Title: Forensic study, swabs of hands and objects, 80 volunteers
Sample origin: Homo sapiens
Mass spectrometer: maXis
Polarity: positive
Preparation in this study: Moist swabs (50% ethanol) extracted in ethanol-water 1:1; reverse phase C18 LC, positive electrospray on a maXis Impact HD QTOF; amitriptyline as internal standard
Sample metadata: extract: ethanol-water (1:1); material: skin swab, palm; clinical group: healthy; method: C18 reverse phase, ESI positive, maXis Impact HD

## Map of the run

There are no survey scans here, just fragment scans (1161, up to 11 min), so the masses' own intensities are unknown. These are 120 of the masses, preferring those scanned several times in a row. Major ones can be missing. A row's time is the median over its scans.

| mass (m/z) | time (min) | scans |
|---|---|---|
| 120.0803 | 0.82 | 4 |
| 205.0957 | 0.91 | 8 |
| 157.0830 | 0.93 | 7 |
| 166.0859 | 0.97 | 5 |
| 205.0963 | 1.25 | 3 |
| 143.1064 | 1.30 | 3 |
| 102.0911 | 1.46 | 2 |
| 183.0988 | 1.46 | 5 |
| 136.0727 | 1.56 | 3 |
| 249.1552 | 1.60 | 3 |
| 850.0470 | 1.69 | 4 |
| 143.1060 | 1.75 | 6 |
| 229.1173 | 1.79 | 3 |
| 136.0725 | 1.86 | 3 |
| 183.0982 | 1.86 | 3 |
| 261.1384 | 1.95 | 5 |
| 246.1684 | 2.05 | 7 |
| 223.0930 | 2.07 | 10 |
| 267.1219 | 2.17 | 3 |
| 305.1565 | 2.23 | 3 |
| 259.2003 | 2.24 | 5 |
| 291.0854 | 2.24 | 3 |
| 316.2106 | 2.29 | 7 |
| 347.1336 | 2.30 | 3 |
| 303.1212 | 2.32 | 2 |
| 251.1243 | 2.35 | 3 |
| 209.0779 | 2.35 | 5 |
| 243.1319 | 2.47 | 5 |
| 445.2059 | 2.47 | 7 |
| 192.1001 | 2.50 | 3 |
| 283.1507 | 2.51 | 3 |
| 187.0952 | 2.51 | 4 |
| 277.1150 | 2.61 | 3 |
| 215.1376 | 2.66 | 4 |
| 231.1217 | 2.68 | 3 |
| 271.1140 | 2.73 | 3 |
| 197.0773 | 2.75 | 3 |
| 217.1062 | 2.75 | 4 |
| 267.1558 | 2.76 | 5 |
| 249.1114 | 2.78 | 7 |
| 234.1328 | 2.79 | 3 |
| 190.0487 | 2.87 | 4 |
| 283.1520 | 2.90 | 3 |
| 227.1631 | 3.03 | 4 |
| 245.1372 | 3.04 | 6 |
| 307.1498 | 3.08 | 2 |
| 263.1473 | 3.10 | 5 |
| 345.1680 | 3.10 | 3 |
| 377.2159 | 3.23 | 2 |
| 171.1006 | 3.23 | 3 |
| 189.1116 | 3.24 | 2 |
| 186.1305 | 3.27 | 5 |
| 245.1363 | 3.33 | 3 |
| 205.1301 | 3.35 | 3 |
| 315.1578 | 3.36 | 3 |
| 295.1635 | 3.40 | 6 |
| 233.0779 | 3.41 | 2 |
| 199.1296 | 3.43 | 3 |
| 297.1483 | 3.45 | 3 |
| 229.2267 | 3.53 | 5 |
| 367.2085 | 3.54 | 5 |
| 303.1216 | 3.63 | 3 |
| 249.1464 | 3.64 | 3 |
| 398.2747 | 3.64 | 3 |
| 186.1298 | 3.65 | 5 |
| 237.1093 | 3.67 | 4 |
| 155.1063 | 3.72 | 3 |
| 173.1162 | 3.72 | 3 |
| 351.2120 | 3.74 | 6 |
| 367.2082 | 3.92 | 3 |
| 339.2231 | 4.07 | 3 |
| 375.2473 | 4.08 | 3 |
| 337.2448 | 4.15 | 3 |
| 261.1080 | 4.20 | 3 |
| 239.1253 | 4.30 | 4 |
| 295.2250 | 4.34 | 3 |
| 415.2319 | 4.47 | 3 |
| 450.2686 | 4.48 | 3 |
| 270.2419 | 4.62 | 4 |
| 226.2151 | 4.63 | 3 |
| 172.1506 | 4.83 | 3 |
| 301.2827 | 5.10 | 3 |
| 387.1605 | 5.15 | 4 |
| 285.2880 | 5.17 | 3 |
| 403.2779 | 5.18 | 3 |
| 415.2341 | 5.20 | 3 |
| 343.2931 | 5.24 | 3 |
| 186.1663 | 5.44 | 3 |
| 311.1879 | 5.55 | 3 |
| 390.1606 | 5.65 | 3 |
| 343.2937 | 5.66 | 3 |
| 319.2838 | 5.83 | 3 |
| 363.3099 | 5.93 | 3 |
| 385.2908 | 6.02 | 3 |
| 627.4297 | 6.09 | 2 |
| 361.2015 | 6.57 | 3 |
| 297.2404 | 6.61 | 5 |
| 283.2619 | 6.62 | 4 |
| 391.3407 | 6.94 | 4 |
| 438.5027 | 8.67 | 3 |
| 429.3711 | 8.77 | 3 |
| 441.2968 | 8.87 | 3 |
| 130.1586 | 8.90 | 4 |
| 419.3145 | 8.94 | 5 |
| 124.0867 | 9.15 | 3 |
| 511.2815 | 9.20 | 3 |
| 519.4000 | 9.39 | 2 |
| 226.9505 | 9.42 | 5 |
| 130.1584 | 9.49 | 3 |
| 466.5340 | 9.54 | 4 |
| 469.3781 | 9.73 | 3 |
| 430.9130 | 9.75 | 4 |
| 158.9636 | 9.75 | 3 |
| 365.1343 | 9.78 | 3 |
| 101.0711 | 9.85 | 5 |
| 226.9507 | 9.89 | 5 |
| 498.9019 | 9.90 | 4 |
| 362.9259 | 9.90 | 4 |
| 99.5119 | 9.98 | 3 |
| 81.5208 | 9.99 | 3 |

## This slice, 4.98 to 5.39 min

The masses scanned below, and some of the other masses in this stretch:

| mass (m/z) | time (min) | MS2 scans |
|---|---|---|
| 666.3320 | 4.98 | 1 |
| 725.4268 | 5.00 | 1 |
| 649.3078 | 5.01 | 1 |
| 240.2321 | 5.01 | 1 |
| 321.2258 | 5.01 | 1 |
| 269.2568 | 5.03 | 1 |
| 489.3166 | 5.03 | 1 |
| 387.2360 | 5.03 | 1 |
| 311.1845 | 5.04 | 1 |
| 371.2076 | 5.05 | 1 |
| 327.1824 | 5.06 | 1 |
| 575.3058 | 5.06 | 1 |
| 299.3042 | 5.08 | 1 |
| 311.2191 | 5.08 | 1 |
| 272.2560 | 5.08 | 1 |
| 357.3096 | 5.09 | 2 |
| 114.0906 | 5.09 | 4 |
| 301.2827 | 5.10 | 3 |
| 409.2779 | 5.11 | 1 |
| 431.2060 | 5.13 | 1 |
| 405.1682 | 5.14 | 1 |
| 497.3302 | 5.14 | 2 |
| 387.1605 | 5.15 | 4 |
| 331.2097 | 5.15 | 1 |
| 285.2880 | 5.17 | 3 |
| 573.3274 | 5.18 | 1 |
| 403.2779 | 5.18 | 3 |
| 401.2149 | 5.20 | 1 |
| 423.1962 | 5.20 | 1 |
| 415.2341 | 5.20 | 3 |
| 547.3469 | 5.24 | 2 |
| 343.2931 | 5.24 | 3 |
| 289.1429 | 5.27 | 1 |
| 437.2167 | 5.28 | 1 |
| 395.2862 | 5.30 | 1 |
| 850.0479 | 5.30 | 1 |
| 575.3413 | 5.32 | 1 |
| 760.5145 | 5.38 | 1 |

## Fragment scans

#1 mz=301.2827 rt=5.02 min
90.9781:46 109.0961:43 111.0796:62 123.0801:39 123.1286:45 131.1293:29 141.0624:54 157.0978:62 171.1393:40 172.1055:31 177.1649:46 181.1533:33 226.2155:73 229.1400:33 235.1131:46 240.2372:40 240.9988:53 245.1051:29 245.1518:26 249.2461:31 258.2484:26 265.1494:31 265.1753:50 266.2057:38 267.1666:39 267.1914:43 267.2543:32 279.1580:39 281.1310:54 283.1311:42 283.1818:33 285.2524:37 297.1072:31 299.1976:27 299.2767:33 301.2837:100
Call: Tentative composition C17H37N2O2+. A better scan would help confirm this. Much of the strong signal is not assigned to this ion.

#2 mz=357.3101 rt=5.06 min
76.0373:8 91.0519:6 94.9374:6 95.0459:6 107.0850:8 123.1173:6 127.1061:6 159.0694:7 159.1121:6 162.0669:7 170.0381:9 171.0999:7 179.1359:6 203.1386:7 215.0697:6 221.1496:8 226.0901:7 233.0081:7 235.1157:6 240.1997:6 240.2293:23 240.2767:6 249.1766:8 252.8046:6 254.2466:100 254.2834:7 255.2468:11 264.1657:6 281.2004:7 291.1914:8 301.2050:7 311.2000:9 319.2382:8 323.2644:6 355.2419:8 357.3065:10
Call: Tentative composition C20H41N2O3+.
Peak assignments: m/z 357.3065 C20H41N2O3+ precursor; m/z 254.2834 C17H36N+; m/z 254.2466 C16H32NO+; m/z 203.1386 C9H19N2O3+; m/z 171.0999 C9H15O3+; m/z 159.1121 C7H15N2O2+; m/z 123.1173 C9H15+; m/z 107.0850 C8H11+

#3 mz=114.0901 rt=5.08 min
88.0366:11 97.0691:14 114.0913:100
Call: Composition C6H12NO+; not identified further. A better scan would help confirm this.

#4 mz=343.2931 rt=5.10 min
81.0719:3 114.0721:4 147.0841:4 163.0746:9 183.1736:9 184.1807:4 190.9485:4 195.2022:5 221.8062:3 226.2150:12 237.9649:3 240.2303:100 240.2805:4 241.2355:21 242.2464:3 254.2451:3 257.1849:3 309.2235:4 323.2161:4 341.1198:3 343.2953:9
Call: Composition C19H39N2O3+; not identified further. Likely class: Carboxylic acids and derivatives.
Peak assignments: m/z 343.2953 C19H39N2O3+ precursor; m/z 240.2303 C15H30NO+; m/z 226.2150 C14H28NO+; m/z 183.1736 C12H23O+; m/z 163.0746 C10H11O2+

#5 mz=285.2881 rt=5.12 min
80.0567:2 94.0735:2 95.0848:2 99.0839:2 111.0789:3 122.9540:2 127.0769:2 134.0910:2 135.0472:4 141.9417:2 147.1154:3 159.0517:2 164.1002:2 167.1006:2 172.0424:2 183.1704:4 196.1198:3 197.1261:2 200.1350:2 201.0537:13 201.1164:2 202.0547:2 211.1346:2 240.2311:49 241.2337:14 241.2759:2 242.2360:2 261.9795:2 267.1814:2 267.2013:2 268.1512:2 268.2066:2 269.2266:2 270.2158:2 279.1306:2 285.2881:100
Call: Tentative composition C17H37N2O+. A better scan would help confirm this.
Peak assignments: m/z 285.2881 C17H37N2O+ precursor; m/z 240.2311 C15H30NO+; m/z 147.1154 C11H15+; m/z 111.0789 C7H11O+; m/z 95.0848 C7H11+
Structure candidates for C17H36N2O [M+H]+, most likely first: N-[3-(Dimethylamino)propyl]dodecanamide, CCCCCCCCCCCC(=O)NCCCN(C)C, p=0.11; N-[2-(dimethylamino)ethyl]tridecanamide, CCCCCCCCCCCCC(=O)NCCN(C)C, p=0.04; something else, p=0.85

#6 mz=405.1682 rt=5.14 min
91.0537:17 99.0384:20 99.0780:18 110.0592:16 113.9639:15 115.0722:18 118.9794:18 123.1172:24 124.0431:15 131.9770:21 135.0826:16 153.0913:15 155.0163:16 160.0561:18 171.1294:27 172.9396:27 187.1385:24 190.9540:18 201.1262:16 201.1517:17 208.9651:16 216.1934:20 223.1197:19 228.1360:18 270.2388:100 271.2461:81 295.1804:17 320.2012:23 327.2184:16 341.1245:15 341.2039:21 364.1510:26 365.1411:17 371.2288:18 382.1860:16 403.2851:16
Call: Fragments with one fitting formula: 123.1172 C9H15+, 91.0537 C7H7+. Possible markers: 91.0537 (benzyl or tropylium).

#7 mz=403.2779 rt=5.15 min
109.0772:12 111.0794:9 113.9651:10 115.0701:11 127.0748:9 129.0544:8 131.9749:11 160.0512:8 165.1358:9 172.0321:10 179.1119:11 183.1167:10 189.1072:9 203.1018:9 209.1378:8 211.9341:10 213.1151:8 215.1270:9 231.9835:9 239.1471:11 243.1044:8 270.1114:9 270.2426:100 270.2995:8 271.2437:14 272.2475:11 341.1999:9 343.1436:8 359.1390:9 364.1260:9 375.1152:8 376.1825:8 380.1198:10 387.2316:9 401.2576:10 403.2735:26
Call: Tentative composition C20H39N2O6+.
Peak assignments: m/z 270.2426 C16H32NO2+; m/z 239.1471 C10H23O6+; m/z 215.1270 C11H19O4+; m/z 209.1378 C9H21O5+; m/z 203.1018 C8H15N2O4+; m/z 183.1167 C14H15+; m/z 129.0544 C6H9O3+; m/z 127.0748 C7H11O2+; m/z 111.0794 C7H11O+
Structure candidates for C20H38N2O6 [M+H]+, most likely first: CCCCCCCCCCCC(=O)N(CCO)CCN(CC(=O)O)CC(=O)O, p=0.38; something else, p=0.62

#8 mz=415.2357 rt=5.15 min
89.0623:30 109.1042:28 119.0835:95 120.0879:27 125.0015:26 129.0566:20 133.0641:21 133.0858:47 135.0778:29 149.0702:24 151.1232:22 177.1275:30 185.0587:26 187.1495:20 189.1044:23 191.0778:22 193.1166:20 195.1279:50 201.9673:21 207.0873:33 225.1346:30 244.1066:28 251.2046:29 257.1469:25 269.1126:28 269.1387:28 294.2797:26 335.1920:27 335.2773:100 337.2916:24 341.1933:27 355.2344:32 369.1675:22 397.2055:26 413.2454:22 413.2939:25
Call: Neutral losses: SO3 to 335.2773. Fragments with one fitting formula: 151.1232 C9H15N2+.

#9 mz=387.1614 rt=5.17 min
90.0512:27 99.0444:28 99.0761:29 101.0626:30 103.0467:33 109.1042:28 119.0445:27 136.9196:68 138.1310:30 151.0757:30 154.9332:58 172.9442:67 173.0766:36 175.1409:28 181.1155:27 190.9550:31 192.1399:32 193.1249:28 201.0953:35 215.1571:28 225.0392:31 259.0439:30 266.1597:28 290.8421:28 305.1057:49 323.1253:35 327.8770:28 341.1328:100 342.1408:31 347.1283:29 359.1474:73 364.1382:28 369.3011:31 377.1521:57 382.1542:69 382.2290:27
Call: Neutral losses: CH3NO to 342.1408. Fragments with one fitting formula: 99.0444 C5H7O2+.

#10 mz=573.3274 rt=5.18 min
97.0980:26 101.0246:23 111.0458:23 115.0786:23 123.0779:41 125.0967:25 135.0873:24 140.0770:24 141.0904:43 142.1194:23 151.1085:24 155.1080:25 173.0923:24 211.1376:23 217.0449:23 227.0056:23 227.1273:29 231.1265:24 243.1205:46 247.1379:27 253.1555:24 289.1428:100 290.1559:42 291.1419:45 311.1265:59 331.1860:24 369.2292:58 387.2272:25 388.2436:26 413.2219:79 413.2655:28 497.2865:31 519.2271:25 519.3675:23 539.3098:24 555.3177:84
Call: Neutral losses: H2O to 555.3177. Fragments with one fitting formula: 125.0967 C8H13O+. Ranked ion formulas (unconfirmed): C30H45N4O7+ 0.18.

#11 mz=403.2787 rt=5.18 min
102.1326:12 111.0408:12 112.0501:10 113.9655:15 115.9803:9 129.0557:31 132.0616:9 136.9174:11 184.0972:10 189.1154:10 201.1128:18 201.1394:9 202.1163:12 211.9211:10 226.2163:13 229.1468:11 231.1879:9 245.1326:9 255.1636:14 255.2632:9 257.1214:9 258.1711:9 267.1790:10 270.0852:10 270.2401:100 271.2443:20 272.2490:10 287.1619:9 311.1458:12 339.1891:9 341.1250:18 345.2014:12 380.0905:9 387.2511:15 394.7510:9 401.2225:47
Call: Tentative composition C20H39N2O6+.

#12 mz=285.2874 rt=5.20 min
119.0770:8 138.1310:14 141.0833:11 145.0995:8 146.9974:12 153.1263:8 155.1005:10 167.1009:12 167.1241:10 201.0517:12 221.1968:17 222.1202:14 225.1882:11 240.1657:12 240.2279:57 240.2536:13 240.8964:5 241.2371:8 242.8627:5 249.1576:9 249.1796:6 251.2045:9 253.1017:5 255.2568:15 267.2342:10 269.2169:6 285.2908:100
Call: Tentative composition C17H37N2O+. A better scan would help confirm this. Much of the strong signal is not assigned to this ion.

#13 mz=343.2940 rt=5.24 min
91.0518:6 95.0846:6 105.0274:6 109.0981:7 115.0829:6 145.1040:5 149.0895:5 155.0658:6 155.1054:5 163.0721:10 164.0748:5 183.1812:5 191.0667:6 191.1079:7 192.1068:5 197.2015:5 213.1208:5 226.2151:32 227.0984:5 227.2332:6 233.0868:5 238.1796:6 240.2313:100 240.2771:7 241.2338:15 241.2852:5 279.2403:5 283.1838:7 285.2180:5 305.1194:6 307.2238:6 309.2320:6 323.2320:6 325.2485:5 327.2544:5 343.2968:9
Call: Composition C19H39N2O3+; not identified further. Likely class: Carboxylic acids and derivatives.
Peak assignments: m/z 343.2968 C19H39N2O3+ precursor; m/z 285.2180 C15H29N2O3+; m/z 279.2403 C17H31N2O+; m/z 240.2313 C15H30NO+; m/z 226.2151 C14H28NO+; m/z 197.2015 C12H25N2+; m/z 155.1054 C9H15O2+; m/z 95.0846 C7H11+

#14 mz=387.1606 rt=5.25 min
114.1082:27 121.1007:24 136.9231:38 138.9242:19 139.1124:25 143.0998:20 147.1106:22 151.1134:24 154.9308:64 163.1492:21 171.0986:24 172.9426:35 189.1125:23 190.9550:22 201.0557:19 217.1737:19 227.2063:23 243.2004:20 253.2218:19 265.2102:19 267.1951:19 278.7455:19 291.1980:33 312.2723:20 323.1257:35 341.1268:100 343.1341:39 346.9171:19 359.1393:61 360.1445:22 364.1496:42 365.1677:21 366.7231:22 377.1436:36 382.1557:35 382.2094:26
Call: Fragments with one fitting formula: 139.1124 C9H15O+, 121.1007 C9H13+.

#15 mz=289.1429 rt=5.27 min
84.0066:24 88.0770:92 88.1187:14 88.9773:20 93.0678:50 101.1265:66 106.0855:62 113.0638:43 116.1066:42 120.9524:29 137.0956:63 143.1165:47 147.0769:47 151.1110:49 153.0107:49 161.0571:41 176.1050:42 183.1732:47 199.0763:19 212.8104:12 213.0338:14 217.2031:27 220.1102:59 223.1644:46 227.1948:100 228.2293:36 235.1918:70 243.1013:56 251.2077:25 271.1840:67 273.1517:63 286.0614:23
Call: Neutral losses: C2H6O to 243.1013. Fragments with one fitting formula: 106.0855 C4H12NO2+, 84.0066 C3H2NO2+.

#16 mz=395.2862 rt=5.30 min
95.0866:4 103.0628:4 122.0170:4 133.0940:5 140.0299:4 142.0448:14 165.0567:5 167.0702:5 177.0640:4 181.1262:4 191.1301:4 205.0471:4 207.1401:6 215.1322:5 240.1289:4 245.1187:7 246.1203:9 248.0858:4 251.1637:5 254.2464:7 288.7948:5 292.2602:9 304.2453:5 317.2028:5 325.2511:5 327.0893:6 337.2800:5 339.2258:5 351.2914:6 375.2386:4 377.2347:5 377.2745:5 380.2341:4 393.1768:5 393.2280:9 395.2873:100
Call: Composition C20H40N2NaO4+; not identified further. This ion alone may not settle the call.

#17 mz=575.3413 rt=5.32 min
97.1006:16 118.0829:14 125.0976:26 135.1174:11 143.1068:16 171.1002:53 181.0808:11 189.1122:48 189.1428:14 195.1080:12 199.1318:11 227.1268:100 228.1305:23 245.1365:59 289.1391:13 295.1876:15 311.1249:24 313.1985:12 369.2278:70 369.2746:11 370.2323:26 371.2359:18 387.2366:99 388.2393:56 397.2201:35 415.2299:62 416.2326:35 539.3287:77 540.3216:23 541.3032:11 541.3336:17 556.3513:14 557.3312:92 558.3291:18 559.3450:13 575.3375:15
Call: Likely formula C29H50O11 ([M+H]+, ion C29H51O11+).
Peak assignments: m/z 575.3375 C29H51O11+ precursor; m/z 557.3312 C29H49O10+; m/z 415.2299 C21H35O8+; m/z 397.2201 C21H33O7+; m/z 387.2366 C20H35O7+; m/z 369.2278 C20H33O6+; m/z 313.1985 C17H29O5+; m/z 311.1249 C19H19O4+; m/z 295.1876 C17H27O4+; m/z 245.1365 C12H21O5+; m/z 227.1268 C12H19O4+; m/z 199.1318 C11H19O3+; m/z 189.1122 C9H17O4+; m/z 171.1002 C9H15O3+; m/z 143.1068 C8H15O2+; m/z 135.1174 C10H15+; m/z 97.1006 C7H13+

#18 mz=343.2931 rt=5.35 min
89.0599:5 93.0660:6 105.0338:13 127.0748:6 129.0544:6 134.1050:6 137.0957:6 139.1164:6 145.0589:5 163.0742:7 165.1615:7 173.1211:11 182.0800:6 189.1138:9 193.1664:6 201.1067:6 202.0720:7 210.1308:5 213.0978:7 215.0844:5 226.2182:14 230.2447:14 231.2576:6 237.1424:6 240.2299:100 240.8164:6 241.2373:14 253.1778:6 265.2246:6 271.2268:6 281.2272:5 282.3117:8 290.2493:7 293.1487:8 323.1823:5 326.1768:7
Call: Composition C19H39N2O3+; not identified further. A better scan would help confirm this.
Peak assignments: m/z 271.2268 C16H31O3+; m/z 240.2299 C15H30NO+; m/z 163.0742 C10H11O2+; m/z 137.0957 C9H13O+; m/z 129.0544 C6H9O3+; m/z 127.0748 C7H11O2+; m/z 105.0338 C7H5O+; m/z 93.0660 C2H9N2O2+

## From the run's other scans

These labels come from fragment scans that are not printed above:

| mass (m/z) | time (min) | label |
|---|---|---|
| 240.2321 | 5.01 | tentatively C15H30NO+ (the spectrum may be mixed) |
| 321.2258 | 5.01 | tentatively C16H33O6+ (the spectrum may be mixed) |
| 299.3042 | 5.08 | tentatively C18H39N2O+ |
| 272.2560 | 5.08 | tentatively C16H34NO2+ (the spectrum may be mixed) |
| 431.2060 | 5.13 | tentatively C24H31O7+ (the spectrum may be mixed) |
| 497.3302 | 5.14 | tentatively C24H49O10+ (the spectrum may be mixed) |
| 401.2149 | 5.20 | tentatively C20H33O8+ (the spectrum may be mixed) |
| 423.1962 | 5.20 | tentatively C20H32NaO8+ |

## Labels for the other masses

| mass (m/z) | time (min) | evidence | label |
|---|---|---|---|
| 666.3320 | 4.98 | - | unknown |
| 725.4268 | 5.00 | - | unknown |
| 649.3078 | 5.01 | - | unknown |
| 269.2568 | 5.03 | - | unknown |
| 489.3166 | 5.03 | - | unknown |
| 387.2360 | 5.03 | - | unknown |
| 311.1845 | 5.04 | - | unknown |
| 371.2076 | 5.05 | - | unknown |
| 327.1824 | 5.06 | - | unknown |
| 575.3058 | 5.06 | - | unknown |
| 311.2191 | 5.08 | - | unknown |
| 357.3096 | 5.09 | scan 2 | tentatively C20H41N2O3+ |
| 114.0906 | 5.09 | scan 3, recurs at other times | probably C6H12NO+ (perhaps background, or a peak's tail) |
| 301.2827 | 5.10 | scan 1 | tentatively C17H37N2O2+ (the spectrum may be mixed) |
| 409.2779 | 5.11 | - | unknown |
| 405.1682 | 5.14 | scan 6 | unknown |
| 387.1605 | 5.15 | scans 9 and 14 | unknown |
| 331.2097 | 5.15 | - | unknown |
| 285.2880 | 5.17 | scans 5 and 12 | tentatively C17H37N2O+ |
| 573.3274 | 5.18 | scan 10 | unknown |
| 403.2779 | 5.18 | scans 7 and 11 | tentatively C20H39N2O6+ |
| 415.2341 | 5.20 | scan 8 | unknown |
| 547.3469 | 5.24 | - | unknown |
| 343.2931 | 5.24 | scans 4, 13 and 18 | C19H39N2O3+ |
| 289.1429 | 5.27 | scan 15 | unknown |
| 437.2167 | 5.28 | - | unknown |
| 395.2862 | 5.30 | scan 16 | probably C20H40N2NaO4+ |
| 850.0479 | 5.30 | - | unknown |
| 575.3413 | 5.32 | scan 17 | probably C29H50O11 [M+H]+ |
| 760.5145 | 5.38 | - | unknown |